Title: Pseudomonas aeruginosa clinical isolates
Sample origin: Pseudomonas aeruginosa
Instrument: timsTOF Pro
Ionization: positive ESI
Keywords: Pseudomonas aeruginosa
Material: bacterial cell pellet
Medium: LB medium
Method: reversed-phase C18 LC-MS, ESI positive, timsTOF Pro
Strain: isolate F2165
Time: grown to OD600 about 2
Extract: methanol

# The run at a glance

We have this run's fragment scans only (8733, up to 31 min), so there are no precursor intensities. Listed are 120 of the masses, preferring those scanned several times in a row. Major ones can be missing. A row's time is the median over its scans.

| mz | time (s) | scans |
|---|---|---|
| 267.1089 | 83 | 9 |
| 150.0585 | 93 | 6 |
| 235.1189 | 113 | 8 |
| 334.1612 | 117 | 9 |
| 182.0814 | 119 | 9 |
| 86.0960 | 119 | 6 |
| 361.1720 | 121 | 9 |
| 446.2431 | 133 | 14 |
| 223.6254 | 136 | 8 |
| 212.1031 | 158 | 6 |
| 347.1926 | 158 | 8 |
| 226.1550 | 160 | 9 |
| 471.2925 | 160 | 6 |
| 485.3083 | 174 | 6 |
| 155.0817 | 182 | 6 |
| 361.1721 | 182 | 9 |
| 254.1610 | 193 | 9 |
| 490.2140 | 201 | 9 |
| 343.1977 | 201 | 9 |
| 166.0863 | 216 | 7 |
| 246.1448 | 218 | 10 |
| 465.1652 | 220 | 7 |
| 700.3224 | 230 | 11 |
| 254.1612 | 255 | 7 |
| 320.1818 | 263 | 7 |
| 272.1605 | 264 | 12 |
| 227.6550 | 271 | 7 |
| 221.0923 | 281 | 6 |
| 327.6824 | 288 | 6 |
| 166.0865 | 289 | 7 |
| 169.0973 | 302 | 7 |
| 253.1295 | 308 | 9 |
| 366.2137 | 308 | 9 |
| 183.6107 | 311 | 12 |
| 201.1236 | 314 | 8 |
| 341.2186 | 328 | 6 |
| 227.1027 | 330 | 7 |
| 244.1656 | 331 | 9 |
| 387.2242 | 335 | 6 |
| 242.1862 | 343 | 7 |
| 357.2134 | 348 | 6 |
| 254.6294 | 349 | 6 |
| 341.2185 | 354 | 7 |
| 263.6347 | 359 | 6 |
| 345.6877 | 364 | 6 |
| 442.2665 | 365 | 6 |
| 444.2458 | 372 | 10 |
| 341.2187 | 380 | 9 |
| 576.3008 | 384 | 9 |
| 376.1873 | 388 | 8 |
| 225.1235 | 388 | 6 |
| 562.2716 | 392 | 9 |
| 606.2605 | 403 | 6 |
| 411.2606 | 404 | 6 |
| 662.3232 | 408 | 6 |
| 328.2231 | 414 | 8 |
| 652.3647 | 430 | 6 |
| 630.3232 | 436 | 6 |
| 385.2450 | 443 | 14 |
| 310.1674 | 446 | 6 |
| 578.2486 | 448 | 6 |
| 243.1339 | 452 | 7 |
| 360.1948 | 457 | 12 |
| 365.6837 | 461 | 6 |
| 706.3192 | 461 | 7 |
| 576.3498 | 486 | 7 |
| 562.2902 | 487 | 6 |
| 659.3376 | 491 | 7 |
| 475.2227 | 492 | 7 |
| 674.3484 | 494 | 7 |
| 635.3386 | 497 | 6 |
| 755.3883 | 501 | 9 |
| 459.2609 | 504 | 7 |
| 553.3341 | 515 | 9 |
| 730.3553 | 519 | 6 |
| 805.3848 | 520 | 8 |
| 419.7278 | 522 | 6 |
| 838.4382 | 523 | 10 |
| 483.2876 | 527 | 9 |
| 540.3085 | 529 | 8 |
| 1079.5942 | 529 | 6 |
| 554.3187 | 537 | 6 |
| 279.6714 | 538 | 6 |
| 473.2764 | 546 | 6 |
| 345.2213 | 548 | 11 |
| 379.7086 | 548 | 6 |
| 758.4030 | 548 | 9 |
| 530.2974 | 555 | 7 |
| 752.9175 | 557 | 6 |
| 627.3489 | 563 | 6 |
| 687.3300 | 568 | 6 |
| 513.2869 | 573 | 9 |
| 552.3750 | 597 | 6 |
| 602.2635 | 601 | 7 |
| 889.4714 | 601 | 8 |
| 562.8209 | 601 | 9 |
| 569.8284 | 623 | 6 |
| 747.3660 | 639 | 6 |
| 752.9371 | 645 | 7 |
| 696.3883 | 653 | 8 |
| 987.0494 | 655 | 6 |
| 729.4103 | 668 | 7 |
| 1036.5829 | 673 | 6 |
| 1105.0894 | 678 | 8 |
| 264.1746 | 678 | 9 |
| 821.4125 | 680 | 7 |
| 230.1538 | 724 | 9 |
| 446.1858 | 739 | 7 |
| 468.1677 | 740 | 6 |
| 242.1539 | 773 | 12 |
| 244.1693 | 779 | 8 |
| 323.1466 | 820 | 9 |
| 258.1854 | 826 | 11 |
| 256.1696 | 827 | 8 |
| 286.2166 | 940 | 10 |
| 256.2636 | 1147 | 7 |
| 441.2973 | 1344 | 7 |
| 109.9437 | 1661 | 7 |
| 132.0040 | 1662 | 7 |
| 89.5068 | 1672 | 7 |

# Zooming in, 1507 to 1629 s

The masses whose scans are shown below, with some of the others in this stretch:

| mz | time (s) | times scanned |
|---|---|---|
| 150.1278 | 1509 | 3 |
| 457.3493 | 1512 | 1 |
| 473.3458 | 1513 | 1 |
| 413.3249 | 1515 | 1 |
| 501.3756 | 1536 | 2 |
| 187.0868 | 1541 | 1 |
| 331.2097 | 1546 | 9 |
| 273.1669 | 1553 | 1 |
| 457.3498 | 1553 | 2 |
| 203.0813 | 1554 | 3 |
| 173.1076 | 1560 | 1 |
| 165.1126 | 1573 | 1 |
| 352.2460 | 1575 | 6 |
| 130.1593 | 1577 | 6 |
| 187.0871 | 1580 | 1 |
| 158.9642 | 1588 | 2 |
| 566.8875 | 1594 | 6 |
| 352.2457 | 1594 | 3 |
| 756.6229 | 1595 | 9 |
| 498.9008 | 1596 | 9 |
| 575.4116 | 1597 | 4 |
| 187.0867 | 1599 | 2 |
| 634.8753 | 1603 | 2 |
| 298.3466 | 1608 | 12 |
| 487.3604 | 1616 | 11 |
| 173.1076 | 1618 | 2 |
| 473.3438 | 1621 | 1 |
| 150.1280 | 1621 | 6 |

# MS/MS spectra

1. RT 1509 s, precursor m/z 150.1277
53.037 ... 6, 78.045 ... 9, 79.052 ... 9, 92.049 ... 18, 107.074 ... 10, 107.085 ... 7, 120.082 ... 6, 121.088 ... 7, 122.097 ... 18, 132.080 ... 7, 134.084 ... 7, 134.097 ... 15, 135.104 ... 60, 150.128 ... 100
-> The ion is C10H16N+. (p = 0.98).
Peak formulas, by exact mass: 92.049: C6H6N+ (loss of C4H10); 107.074: C7H9N+•; 107.085: C8H11+ (loss of C2H5N); 120.082: C8H10N+ (loss of C2H6); 122.097: C8H12N+ (loss of C2H4); 134.097: C9H12N+ (loss of CH4); 135.104: C9H13N+•; 150.128: C10H16N+ (precursor)

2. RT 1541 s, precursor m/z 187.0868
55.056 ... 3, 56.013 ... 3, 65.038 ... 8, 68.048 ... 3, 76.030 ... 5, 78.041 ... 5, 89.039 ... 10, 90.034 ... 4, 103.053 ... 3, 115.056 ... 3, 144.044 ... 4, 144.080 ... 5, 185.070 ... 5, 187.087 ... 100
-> Ion C11H11N2O+, likely [M+H]+ of C11H10N2O; structure open. (p = 0.94).
Candidates for C11H10N2O [M+H]+, with the chance of each: 0.34 Deoxyvasicinone, O=c1c2ccccc2nc2n1CCC2; 0.66 something else
Peak formulas, by exact mass: 56.013: C2H2NO+ (loss of C9H9N); 65.038: C5H5+ (loss of C6H6N2O); 76.030: C6H4+•; 89.039: C7H5+ (loss of C4H6N2O); 90.034: C6H4N+ (loss of C5H7NO); 144.044: C9H6NO+ (loss of C2H5N); 144.080: C10H10N+ (loss of HNCO); 187.087: C11H11N2O+ (precursor)

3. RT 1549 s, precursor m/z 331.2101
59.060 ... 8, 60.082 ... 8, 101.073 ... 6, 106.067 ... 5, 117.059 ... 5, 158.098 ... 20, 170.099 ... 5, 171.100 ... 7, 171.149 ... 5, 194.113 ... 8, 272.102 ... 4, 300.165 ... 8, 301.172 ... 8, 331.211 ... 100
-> Small ions: 171.149 C9H19N2O+, 60.082 C3H10N+.

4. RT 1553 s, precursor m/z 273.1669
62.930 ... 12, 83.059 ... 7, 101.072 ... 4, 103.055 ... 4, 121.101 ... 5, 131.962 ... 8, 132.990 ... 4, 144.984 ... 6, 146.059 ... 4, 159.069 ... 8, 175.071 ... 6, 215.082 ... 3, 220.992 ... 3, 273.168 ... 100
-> Small ions: 121.101 C9H13+, 103.055 C8H7+.

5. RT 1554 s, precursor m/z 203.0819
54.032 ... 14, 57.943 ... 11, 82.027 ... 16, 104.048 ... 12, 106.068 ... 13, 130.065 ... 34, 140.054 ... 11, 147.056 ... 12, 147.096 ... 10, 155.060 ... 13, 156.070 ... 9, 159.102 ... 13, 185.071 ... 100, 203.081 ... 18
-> C11H10N2O2, seen as [M+H]+; assigned to Vasicinone, O=c1c2ccccc2nc2n1CCC2O. (p = 0.92).
Candidates for C11H10N2O2 [M+H]+, with the chance of each: 0.92 Vasicinone, O=c1c2ccccc2nc2n1CCC2O; 0.08 something else
Peak formulas, by exact mass: 130.065: C9H8N+ (loss of C2H3NO2); 147.056: C8H7N2O+ (loss of C3H4O); 155.060: C10H7N2+ (loss of CH4O2); 185.071: C11H9N2O+ (loss of H2O); 203.081: C11H11N2O2+ (precursor)

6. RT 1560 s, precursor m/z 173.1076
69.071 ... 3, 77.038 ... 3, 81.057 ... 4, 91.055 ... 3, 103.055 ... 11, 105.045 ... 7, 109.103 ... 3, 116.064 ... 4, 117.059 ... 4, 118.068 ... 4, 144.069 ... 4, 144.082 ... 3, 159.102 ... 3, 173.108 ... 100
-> The ion is C11H13N2+. (p = 0.95).
Peak formulas, by exact mass: 69.071: C5H9+ (loss of C6H4N2); 77.038: C6H5+ (loss of C5H8N2); 91.055: C7H7+ (loss of C4H6N2); 103.055: C8H7+ (loss of C3H6N2); 105.045: C6H5N2+ (loss of C5H8); 144.069: C9H8N2+•; 144.082: C10H10N+ (loss of CH3N); 173.108: C11H13N2+ (precursor)

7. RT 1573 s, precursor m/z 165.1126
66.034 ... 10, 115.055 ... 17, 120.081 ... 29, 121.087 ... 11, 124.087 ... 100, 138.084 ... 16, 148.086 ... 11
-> Ion formula probably C8H13N4+. (p = 0.86).
Peak formulas, by exact mass: 66.034: C4H4N+ (loss of C4H9N3); 124.087: C6H10N3+ (loss of C2H3N)

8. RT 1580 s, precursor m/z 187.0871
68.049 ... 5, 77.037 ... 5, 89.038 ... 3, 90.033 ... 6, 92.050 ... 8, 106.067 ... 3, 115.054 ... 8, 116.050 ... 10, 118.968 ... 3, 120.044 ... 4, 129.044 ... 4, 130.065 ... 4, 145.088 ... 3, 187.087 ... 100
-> Tentatively Deoxyvasicinone, O=c1c2ccccc2nc2n1CCC2 (C11H10N2O, [M+H]+). (p = 0.61). Class: Diazanaphthalenes.
Candidates for C11H10N2O [M+H]+, with the chance of each: 0.61 Deoxyvasicinone, O=c1c2ccccc2nc2n1CCC2; 0.39 something else
Peak formulas, by exact mass: 68.049: C4H6N+ (loss of C7H5NO); 89.038: C7H5+ (loss of C4H6N2O); 92.050: C6H6N+ (loss of C5H5NO); 115.054: C9H7+ (loss of C2H4N2O); 116.050: C8H6N+ (loss of C3H5NO); 120.044: C7H6NO+ (loss of C4H5N); 129.044: C8H5N2+ (loss of C3H6O); 130.065: C9H8N+ (loss of C2H3NO); 145.088: C10H11N+•; 187.087: C11H11N2O+ (precursor)

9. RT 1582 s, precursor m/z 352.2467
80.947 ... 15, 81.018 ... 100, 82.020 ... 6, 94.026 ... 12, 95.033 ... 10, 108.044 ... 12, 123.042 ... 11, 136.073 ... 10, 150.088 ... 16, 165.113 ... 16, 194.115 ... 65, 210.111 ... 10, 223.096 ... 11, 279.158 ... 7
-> Ion C18H35NNaO4+, likely [M+Na]+ of C18H35NO4; structure open. (p = 0.73).
Candidates for C18H35NO4 [M+Na]+, with the chance of each: 0.19 CCCCCCCCC1OOC(CCCCCCCC(N)=O)O1 (in silico); 0.81 something else
Peak formulas, by exact mass: 94.026: C3H5NNaO+; 95.033: C2H7O4+; 108.044: C6H6NO+; 123.042: C5H8NaO2+; 136.073: C6H11NNaO+; 165.113: C7H17O4+ (loss of C11H18NNa); 194.115: C9H17NNaO2+ (loss of C9H18O2); 210.111: C9H17NNaO3+ (loss of C9H18O)

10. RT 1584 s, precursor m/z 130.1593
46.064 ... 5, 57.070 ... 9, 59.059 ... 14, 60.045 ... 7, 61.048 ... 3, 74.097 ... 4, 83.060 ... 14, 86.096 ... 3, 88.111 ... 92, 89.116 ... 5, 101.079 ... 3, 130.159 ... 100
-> The ion is C8H20N+. A better scan would help confirm this.

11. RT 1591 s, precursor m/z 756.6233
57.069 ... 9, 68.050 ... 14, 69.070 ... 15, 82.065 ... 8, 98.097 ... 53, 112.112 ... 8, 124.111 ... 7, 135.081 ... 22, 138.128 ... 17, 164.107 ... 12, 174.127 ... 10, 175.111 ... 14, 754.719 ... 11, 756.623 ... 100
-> Small ions: 138.128 C9H16N+, 135.081 C9H11O+, 112.112 C7H14N+, 98.097 C6H12N+, 82.065 C5H8N+, 69.070 C5H9+, 68.050 C4H6N+.

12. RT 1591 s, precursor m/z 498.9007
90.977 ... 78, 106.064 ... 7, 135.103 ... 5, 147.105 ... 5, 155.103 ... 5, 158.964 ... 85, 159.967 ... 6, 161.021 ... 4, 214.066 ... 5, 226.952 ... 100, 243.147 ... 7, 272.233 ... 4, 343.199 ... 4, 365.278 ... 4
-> Likely salt cluster ion. (p = 0.96)

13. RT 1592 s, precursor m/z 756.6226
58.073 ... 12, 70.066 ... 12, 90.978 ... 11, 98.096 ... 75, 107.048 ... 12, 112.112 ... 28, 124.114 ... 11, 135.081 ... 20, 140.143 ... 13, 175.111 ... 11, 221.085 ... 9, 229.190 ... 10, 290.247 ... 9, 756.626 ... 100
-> Small ions: 135.081 C9H11O+, 112.112 C7H14N+, 98.096 C6H12N+, 70.066 C4H8N+.

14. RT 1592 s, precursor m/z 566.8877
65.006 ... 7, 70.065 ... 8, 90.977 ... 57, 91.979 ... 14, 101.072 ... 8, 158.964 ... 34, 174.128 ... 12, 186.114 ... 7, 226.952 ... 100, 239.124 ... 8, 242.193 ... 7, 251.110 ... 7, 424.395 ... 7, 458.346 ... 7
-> Likely salt cluster ion. A better scan would help confirm this. (p = 0.78)

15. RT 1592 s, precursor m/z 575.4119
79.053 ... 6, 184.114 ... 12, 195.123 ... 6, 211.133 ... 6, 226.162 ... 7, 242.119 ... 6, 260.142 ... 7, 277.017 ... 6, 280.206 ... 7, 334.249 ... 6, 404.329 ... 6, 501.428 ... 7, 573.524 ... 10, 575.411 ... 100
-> Unknown.

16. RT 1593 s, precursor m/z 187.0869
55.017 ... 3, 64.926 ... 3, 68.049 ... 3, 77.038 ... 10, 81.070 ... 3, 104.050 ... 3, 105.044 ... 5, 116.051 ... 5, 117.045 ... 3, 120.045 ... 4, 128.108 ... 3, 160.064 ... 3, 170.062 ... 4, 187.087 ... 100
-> Ion C11H11N2O+, likely [M+H]+ of C11H10N2O; structure open. (p = 0.73).
Candidates for C11H10N2O [M+H]+, with the chance of each: 0.25 Deoxyvasicinone, O=c1c2ccccc2nc2n1CCC2; 0.03 2,4a,5,9b-tetrahydropyrido[4,3-b]indol-1-one, O=C1NC=CC2Nc3ccccc3C12; 0.72 something else
Peak formulas, by exact mass: 55.017: C3H3O+ (loss of C8H8N2); 68.049: C4H6N+ (loss of C7H5NO); 77.038: C6H5+ (loss of C5H6N2O); 104.050: C7H6N+ (loss of C4H5NO); 105.044: C6H5N2+ (loss of C5H6O); 117.045: C7H5N2+ (loss of C4H6O); 120.045: C7H6NO+ (loss of C4H5N); 160.064: C9H8N2O+•; 187.087: C11H11N2O+ (precursor)

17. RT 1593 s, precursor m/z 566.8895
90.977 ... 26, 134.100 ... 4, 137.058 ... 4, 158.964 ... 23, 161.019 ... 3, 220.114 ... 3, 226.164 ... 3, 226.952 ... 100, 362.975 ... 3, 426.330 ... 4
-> Likely salt cluster ion. (p = 0.80)

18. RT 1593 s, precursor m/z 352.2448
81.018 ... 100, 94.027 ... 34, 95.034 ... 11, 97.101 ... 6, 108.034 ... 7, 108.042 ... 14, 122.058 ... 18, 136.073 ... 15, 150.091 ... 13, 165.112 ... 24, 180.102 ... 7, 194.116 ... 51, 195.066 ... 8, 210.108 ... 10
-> Ion C18H35NNaO4+, likely [M+Na]+ of C18H35NO4; structure open. (p = 0.74).
Candidates for C18H35NO4 [M+Na]+, with the chance of each: 0.19 CCCCCCCCC1OOC(CCCCCCCC(N)=O)O1 (in silico); 0.81 something else
Peak formulas, by exact mass: 94.027: C3H5NNaO+; 95.034: C2H7O4+; 97.101: C7H13+; 108.042: C4H7NNaO+; 122.058: C5H9NNaO+; 136.073: C6H11NNaO+; 165.112: C7H17O4+ (loss of C11H18NNa); 180.102: C10H14NO2+; 194.116: C9H17NNaO2+ (loss of C9H18O2)

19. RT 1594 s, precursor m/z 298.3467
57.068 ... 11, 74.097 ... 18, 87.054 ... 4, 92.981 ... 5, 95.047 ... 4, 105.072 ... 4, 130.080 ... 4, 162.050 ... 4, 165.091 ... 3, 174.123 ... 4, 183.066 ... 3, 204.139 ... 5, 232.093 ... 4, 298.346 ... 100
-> The ion is C20H44N+.

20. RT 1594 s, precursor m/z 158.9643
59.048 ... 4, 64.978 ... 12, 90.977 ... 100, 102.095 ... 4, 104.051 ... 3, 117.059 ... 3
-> Likely salt cluster ion. (p = 0.80)

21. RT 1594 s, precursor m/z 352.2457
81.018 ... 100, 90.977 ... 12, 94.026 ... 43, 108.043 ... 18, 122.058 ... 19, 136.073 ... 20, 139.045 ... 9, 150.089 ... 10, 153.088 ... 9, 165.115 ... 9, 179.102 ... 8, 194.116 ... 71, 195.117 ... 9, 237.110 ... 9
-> Ion C18H35NNaO4+, likely [M+Na]+ of C18H35NO4; structure open. (p = 0.73).
Candidates for C18H35NO4 [M+Na]+, with the chance of each: 0.19 CCCCCCCCC1OOC(CCCCCCCC(N)=O)O1 (in silico); 0.81 something else
Peak formulas, by exact mass: 94.026: C3H5NNaO+; 108.043: C4H7NNaO+; 122.058: C5H9NNaO+; 136.073: C6H11NNaO+; 150.089: C7H13NNaO+; 194.116: C9H17NNaO2+ (loss of C9H18O2); 237.110: C11H18NaO4+ (loss of C7H17N)

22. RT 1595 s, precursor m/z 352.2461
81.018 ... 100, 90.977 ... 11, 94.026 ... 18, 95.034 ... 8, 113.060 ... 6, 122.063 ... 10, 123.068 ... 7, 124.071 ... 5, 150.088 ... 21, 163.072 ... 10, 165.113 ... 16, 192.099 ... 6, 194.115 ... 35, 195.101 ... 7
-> Ion C18H35NNaO4+, likely [M+Na]+ of C18H35NO4; structure open. (p = 0.74).
Candidates for C18H35NO4 [M+Na]+, with the chance of each: 0.19 CCCCCCCCC1OOC(CCCCCCCC(N)=O)O1 (in silico); 0.81 something else
Peak formulas, by exact mass: 94.026: C3H5NNaO+; 95.034: C2H7O4+; 113.060: C6H9O2+; 150.088: C7H13NNaO+; 163.072: C8H12NaO2+ (loss of C10H23NO2); 194.115: C9H17NNaO2+ (loss of C9H18O2)

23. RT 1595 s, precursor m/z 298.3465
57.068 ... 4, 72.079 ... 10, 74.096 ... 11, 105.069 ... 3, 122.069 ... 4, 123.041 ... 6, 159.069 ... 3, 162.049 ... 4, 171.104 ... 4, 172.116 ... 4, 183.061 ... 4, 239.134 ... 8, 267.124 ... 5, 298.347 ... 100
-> The ion is C20H44N+.

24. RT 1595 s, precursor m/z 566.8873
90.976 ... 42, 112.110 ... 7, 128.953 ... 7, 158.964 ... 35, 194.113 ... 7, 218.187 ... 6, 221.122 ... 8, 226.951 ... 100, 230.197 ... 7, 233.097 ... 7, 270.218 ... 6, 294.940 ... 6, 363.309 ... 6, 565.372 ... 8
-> Likely salt cluster ion. A better scan would help confirm this. (p = 0.78)

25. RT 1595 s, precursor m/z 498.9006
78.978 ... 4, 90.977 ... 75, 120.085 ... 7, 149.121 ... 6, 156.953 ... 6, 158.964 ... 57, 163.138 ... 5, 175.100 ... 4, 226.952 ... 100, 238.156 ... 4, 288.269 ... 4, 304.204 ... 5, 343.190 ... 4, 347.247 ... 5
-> Likely salt cluster ion. (p = 0.96)

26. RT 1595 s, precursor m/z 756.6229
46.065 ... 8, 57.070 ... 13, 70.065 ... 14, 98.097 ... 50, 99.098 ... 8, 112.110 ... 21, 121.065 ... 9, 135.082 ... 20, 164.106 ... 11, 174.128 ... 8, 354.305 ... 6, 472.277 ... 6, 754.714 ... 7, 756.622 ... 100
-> Small ions: 174.128 C12H16N+, 98.097 C6H12N+, 70.065 C4H8N+, 57.070 C4H9+, 46.065 C2H8N+.

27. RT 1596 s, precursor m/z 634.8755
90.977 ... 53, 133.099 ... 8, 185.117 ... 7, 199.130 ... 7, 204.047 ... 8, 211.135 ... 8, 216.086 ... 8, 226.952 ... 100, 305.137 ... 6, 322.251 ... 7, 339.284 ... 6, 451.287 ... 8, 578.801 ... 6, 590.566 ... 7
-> Likely salt cluster ion. A better scan would help confirm this. (p = 0.78)

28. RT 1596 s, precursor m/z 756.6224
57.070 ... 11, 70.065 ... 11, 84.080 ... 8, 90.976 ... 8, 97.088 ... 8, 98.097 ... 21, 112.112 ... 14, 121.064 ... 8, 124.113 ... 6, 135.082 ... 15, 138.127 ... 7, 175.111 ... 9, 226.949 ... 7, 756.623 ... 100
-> Small ions: 138.127 C9H16N+, 112.112 C7H14N+, 98.097 C6H12N+, 70.065 C4H8N+, 57.070 C4H9+.

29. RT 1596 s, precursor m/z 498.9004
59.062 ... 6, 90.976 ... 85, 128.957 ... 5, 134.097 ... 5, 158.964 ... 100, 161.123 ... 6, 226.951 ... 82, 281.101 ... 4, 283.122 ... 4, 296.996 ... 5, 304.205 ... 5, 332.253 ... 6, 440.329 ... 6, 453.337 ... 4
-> Likely salt cluster ion. (p = 0.96)

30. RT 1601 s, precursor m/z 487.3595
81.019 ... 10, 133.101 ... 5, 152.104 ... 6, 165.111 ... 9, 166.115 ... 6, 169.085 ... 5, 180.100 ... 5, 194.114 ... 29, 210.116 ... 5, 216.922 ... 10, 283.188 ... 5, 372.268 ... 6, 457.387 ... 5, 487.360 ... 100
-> Small ions: 133.101 C10H13+.

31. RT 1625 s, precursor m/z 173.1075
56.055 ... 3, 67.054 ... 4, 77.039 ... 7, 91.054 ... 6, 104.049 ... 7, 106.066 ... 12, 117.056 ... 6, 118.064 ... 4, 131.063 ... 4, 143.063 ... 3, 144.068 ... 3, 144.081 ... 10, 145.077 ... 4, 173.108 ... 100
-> The ion is C11H13N2+. (p = 0.99).
Peak formulas, by exact mass: 67.054: C5H7+ (loss of C6H6N2); 77.039: C6H5+ (loss of C5H8N2); 91.054: C7H7+ (loss of C4H6N2); 104.049: C7H6N+ (loss of C4H7N); 106.066: C7H8N+ (loss of C4H5N); 144.068: C9H8N2+•; 144.081: C10H10N+ (loss of CH3N); 145.077: C9H9N2+ (loss of C2H4); 173.108: C11H13N2+ (precursor)

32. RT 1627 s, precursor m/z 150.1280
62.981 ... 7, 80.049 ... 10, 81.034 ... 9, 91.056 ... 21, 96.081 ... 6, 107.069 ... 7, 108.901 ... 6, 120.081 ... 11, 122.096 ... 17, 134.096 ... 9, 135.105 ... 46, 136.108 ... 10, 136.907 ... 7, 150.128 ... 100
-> The ion is C10H16N+. (p = 0.97).
Peak formulas, by exact mass: 80.049: C5H6N+ (loss of C5H10); 96.081: C6H10N+ (loss of C4H6); 120.081: C8H10N+ (loss of C2H6); 122.096: C8H12N+ (loss of C2H4); 134.096: C9H12N+ (loss of CH4); 135.105: C9H13N+•; 150.128: C10H16N+ (precursor)

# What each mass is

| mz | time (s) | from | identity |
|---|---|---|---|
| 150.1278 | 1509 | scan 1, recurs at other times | C10H16N+ (perhaps background, or a peak's tail) |
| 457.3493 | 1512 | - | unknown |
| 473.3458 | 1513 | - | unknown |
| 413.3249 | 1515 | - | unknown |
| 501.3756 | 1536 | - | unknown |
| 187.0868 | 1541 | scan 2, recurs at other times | probably C11H10N2O [M+H]+ (perhaps background, or a peak's tail) |
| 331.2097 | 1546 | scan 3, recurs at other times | unknown (perhaps background, or a peak's tail) |
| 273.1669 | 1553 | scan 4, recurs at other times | unknown (perhaps background, or a peak's tail) |
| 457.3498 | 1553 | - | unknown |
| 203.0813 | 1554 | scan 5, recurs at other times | Vasicinone, C11H10N2O2 [M+H]+ (perhaps background, or a peak's tail) |
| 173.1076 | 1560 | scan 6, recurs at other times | C11H13N2+ (perhaps background, or a peak's tail) |
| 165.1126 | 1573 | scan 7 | tentatively C8H13N4+ |
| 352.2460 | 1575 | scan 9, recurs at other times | probably C18H35NO4 [M+Na]+ (perhaps background, or a peak's tail) |
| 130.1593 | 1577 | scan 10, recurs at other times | probably C8H20N+ (perhaps background, or a peak's tail) |
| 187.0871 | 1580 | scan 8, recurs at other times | tentatively Deoxyvasicinone, C11H10N2O [M+H]+ (perhaps background, or a peak's tail) |
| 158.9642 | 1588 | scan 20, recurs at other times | probably a salt cluster ion (perhaps background, or a peak's tail) |
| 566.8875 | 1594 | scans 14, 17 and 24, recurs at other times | probably a salt cluster ion (perhaps background, or a peak's tail) |
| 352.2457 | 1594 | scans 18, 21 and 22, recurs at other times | probably C18H35NO4 [M+Na]+ (perhaps background, or a peak's tail) |
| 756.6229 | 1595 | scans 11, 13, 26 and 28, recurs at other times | unknown (perhaps background, or a peak's tail) |
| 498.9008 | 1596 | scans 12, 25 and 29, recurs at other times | probably a salt cluster ion (perhaps background, or a peak's tail) |
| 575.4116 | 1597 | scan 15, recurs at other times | unknown (perhaps background, or a peak's tail) |
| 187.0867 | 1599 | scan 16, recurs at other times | probably C11H10N2O [M+H]+ (perhaps background, or a peak's tail) |
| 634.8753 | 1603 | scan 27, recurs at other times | probably a salt cluster ion (perhaps background, or a peak's tail) |
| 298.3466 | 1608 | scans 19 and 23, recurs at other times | probably C20H44N+ (perhaps background, or a peak's tail) |
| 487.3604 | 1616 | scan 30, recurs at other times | unknown (perhaps background, or a peak's tail) |
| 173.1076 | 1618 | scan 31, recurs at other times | C11H13N2+ (perhaps background, or a peak's tail) |
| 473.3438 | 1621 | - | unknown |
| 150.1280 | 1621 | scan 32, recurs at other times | C10H16N+ (perhaps background, or a peak's tail) |